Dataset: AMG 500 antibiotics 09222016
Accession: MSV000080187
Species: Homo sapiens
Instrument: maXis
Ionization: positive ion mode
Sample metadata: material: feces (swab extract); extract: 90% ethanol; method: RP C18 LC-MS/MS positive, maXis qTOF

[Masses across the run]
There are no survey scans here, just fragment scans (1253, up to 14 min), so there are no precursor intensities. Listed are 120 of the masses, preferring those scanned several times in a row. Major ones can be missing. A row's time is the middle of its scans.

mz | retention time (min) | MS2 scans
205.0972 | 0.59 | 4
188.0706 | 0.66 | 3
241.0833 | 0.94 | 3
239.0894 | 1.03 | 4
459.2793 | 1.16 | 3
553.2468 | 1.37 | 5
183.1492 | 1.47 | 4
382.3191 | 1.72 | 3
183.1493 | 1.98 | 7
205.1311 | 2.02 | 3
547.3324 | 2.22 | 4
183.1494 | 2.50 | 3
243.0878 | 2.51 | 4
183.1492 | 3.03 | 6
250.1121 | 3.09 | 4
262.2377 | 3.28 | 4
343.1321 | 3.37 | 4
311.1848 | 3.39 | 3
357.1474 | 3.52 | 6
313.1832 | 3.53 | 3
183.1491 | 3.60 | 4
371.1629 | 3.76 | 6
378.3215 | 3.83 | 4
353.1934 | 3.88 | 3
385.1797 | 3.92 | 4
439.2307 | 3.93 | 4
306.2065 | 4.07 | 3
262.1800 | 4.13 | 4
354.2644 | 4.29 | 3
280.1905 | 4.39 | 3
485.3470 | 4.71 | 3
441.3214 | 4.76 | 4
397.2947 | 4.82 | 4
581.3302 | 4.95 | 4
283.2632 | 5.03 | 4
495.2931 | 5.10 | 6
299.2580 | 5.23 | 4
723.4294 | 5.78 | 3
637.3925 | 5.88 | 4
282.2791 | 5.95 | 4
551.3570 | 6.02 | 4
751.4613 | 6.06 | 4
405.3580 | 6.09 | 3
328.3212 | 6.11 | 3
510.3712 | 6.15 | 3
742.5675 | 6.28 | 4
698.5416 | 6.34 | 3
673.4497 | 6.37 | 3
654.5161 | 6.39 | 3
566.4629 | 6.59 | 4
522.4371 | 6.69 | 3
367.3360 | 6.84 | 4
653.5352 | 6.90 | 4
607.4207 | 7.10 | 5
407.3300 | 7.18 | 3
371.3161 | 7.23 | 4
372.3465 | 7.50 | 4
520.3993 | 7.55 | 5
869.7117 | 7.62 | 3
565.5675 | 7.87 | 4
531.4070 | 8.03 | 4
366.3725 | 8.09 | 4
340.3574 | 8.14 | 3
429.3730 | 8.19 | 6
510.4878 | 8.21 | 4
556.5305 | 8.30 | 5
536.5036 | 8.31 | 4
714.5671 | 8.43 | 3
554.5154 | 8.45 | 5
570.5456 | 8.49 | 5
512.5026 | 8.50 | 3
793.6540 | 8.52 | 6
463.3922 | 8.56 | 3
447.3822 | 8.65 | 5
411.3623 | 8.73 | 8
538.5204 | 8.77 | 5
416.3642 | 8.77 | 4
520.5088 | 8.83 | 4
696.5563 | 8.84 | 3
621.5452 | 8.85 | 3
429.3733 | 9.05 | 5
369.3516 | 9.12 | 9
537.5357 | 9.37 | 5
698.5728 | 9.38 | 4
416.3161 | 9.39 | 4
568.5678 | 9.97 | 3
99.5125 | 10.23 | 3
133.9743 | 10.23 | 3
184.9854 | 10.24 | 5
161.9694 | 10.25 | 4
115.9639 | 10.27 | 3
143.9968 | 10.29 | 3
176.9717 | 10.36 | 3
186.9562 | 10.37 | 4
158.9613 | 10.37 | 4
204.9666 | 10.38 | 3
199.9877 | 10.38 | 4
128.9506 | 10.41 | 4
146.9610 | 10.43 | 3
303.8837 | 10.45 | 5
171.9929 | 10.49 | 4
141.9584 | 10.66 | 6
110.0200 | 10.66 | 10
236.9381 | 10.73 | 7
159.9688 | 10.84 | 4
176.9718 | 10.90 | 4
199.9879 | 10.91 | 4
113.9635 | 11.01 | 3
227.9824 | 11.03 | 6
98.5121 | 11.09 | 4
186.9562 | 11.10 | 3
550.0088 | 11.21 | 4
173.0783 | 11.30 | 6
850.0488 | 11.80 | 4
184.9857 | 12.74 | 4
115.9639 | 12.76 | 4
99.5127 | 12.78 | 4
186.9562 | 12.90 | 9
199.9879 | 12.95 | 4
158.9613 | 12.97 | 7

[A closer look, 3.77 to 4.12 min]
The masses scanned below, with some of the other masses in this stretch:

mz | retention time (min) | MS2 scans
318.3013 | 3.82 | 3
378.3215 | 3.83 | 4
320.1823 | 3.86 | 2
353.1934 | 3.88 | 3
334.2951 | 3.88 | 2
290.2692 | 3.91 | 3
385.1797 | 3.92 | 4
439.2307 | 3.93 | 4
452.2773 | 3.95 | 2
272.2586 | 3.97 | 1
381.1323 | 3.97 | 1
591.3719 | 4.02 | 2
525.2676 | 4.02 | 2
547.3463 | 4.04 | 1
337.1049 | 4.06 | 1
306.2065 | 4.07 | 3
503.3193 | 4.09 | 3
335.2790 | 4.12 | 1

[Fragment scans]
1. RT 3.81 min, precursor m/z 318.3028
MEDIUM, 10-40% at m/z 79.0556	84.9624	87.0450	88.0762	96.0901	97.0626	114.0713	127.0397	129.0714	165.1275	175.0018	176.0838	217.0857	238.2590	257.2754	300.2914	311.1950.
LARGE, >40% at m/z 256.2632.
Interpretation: Precursor loses H2O to 300.2914. Low-mass fragments fit 88.0762 C4H10NO+.

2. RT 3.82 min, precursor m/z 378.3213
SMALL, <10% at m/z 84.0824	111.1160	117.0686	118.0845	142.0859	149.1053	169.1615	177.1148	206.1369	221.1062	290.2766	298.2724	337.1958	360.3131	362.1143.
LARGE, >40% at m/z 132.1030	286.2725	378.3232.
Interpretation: Low-mass fragments fit 142.0859 C7H12NO2+, 111.1160 C8H15+.

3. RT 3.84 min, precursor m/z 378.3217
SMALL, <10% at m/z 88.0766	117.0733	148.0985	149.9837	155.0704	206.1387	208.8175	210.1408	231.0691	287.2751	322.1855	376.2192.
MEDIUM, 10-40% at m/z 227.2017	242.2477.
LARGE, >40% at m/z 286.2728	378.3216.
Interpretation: Ion formula probably C20H44NO5+. This ion alone may not settle the call.
Peaks:
- 378.3216 C20H44NO5+ (precursor)
- 286.2728 C17H36NO2+
- 242.2477 C15H32NO+
- 206.1387 C9H20NO4+
- 155.0704 C8H11O3+

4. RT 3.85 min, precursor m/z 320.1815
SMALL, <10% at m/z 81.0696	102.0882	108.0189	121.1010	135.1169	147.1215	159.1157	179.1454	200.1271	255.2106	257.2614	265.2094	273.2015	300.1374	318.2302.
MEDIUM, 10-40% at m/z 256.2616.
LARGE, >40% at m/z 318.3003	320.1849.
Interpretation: Low-mass fragments fit 135.1169 C10H15+, 121.1010 C9H13+, 108.0189 C4H2N3O+, 81.0696 C6H9+.

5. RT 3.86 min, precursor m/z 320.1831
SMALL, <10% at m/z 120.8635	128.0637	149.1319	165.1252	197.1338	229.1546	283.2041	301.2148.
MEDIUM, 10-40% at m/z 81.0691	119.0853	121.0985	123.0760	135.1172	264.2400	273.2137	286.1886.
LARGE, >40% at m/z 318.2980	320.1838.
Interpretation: Ion formula probably C16H27NNaO4+. A better scan would help confirm this.

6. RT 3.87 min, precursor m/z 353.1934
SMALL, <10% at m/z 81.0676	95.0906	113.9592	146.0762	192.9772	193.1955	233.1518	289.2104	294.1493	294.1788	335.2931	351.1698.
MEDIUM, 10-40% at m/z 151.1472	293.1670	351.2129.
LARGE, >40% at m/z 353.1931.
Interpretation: Ion formula probably C17H30NaO6+. A better scan would help confirm this.

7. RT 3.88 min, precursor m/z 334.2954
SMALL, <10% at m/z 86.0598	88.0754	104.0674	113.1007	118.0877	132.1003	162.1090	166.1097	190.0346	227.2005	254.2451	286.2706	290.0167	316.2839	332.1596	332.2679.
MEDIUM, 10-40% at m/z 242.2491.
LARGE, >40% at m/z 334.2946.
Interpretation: Ion formula probably C18H40NO4+. A better scan would help confirm this.

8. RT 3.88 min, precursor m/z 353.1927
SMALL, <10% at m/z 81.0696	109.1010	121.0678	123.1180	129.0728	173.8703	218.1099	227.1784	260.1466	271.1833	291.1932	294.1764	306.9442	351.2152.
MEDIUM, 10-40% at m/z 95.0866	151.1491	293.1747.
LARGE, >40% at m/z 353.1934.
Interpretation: Ion formula probably C17H30NaO6+. A better scan would help confirm this.

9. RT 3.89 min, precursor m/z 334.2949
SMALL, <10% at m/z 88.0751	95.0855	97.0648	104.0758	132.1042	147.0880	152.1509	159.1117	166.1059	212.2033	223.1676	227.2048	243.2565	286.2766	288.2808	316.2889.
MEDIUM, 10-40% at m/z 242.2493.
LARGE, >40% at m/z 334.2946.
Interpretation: Ion formula probably C18H40NO4+. A better scan would help confirm this.

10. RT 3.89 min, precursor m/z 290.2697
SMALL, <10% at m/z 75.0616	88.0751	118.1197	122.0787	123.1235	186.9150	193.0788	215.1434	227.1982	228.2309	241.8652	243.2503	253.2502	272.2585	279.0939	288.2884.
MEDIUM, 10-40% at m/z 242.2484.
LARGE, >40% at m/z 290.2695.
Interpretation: Ion formula C16H36NO3+; adduct and structure open. A better scan would help confirm this.
Structure candidates for C16H32O3 [M+NH4]+, most likely first:
- 16-hydroxypalmitic acid, O=C(O)CCCCCCCCCCCCCCCO (0.09)
- hydroxyhexadecanoate, CCCCCCCCCCCCCCC(O)C(=O)O (0.04)
- none of these (0.87)
Peaks:
- 290.2695 C16H36NO3+ (precursor)
- 272.2585 C16H34NO2+
- 242.2484 C15H32NO+
- 228.2309 C14H30NO+
- 88.0751 C4H10NO+

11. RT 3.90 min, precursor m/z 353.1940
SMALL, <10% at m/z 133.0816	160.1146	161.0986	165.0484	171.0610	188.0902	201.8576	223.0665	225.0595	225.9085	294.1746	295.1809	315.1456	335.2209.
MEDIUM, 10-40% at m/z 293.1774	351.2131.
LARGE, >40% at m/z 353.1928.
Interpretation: Ion formula probably C17H30NaO6+. A better scan would help confirm this.

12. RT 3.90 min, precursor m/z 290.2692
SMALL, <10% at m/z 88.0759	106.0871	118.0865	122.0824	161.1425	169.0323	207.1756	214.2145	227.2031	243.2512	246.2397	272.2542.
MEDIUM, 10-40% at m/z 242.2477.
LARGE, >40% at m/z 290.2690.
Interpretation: Likely formula C16H35NO3 ([M+H]+, ion C16H36NO3+). A better scan would help confirm this.
Peaks:
- 290.2690 C16H36NO3+ (precursor)
- 242.2477 C15H32NO+
- 118.0865 C5H12NO2+
- 88.0759 C4H10NO+

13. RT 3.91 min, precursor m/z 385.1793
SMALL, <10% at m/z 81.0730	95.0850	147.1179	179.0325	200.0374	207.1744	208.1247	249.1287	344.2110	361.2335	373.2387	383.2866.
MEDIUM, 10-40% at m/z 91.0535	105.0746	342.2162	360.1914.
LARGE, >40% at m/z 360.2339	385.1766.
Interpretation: Low-mass fragments fit 95.0850 C7H11+, 91.0535 C7H7+. Possible markers: 91.0535 (benzyl or tropylium).

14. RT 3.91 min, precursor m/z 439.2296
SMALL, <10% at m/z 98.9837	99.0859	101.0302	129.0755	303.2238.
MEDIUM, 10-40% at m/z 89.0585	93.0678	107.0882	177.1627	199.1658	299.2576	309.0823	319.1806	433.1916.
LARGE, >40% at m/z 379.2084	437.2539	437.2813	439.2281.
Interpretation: Ion formula C21H36NaO8+; adduct and structure open. A better scan would help confirm this.

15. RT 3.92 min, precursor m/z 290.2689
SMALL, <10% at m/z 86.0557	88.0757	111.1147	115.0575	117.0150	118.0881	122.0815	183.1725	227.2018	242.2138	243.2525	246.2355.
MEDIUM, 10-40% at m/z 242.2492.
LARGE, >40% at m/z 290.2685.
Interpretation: Ion formula probably C16H36NO3+.

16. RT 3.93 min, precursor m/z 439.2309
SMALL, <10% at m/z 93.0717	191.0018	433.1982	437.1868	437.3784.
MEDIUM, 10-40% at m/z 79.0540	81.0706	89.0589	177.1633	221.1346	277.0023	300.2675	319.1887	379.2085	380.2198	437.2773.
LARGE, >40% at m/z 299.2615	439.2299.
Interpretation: Ion formula C21H36NaO8+; adduct and structure open. A better scan would help confirm this.

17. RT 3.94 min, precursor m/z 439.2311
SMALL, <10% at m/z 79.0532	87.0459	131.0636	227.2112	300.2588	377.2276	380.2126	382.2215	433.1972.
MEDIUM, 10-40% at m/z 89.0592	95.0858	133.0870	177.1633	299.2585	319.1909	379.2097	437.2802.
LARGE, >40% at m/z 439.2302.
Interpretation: Ion formula C21H36NaO8+; adduct and structure open. A better scan would help confirm this.

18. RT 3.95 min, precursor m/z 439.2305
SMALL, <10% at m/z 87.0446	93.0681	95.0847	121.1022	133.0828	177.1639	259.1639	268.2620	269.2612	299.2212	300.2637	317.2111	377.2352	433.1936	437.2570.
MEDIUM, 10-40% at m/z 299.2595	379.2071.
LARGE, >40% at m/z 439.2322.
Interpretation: Precursor loses C2H4O2 to 379.2071. Low-mass fragments fit 95.0847 C7H11+, 87.0446 C4H7O2+.

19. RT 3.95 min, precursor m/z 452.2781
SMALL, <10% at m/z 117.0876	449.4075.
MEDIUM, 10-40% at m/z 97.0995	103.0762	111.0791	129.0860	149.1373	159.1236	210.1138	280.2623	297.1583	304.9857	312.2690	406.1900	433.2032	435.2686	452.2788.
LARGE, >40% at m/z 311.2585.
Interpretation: Level 3: LPE 16:1 | C21H42NO7P | [M+H]+. Double-bond position and branching are not determined.
Peaks:
- 452.2788 C21H43NO7P+ (precursor)
- 311.2585 C19H35O3+
- 280.2623 C18H34NO+

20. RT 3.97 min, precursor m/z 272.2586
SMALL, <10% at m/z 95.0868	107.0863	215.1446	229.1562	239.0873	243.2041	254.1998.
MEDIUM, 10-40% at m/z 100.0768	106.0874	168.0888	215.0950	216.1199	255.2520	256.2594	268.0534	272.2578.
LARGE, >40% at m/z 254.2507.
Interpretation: Ion formula probably C16H34NO2+.

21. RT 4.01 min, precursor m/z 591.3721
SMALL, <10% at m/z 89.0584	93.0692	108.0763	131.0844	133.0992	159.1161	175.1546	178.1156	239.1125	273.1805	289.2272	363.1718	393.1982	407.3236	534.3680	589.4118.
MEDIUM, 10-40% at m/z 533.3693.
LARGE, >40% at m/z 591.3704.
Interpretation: Low-mass fragments fit 131.0844 C10H11+, 93.0692 C7H9+.

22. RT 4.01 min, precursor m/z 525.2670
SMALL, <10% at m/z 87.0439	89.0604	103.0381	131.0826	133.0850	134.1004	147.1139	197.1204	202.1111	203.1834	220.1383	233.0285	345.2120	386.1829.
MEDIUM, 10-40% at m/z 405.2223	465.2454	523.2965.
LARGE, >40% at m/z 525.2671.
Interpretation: Precursor loses C2H4O2 to 465.2454. Low-mass fragments fit 103.0381 C4H7O3+, 87.0439 C4H7O2+.

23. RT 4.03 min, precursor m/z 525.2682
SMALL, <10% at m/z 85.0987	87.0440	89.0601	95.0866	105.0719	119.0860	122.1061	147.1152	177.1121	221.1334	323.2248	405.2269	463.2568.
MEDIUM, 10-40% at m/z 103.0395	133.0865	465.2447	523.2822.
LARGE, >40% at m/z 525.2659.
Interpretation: Precursor loses C2H4O2 to 465.2447. Low-mass fragments fit 119.0860 C9H11+, 103.0395 C4H7O3+, 89.0601 C4H9O2+, 87.0440 C4H7O2+. Possible markers: 89.0601 (polyethylene glycol unit).

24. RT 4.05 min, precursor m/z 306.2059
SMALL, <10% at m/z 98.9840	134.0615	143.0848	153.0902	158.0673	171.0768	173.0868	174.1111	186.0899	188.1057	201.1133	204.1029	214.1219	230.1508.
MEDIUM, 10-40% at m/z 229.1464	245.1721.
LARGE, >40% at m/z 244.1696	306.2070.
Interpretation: Likely formula C18H27NO3 ([M+H]+, ion C18H28NO3+).
Peaks:
- 306.2070 C18H28NO3+ (precursor)
- 244.1696 C16H22NO+
- 229.1464 C15H19NO+•
- 188.1057 C12H14NO+

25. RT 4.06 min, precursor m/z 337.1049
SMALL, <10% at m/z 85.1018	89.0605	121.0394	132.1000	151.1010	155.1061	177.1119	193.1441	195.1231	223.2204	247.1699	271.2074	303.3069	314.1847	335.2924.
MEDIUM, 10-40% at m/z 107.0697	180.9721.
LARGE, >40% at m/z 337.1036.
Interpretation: Ion formula C18H18NaO5+; adduct and structure open. This ion alone may not settle the call.

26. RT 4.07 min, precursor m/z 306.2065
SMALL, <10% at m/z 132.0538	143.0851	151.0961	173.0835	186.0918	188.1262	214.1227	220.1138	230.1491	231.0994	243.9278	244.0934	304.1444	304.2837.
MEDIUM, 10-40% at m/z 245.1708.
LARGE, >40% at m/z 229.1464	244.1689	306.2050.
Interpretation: Likely formula C18H27NO3 ([M+H]+, ion C18H28NO3+). A better scan would help confirm this.
Structure candidates for C18H27NO3 [M+H]+, most likely first:
- Droxypropine, CCC(=O)C1(c2ccccc2)CCN(CCOCCO)CC1 (0.24)
- none of these (0.76)
Peaks:
- 306.2050 C18H28NO3+ (precursor)
- 244.1689 C16H22NO+
- 229.1464 C15H19NO+•
- 143.0851 C11H11+

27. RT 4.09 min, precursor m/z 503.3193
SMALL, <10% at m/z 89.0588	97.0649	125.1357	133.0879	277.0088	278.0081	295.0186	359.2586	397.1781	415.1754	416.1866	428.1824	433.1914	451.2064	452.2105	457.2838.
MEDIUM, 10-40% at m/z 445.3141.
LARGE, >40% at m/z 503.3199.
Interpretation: Low-mass fragments fit 97.0649 C6H9O+, 89.0588 C4H9O2+.

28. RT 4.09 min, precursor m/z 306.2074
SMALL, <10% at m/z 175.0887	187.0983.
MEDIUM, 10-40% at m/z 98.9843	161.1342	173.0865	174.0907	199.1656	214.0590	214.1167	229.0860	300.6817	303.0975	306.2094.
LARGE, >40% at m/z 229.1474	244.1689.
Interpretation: Ion formula C18H28NO3+; adduct and structure open. A better scan would help confirm this.

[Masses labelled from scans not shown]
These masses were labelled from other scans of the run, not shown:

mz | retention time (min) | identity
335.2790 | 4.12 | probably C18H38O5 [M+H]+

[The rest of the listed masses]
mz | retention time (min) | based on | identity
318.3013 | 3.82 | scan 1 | not assigned
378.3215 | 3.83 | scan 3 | tentatively C20H44NO5+
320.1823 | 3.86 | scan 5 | tentatively C16H27NNaO4+
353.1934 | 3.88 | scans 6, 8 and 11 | tentatively C17H30NaO6+
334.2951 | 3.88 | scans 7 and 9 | tentatively C18H40NO4+
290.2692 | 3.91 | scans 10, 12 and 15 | probably C16H35NO3 [M+H]+
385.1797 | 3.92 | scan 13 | not assigned
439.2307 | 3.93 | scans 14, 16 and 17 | probably C21H36NaO8+
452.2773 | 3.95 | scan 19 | LPE 16:1, C21H42NO7P [M+H]+
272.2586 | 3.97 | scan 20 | tentatively C16H34NO2+
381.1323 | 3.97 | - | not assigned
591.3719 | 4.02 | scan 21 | not assigned
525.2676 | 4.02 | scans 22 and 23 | not assigned
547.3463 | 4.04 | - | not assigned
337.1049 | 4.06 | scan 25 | probably C18H18NaO5+
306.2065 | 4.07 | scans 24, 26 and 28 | probably C18H27NO3 [M+H]+
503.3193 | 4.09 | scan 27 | not assigned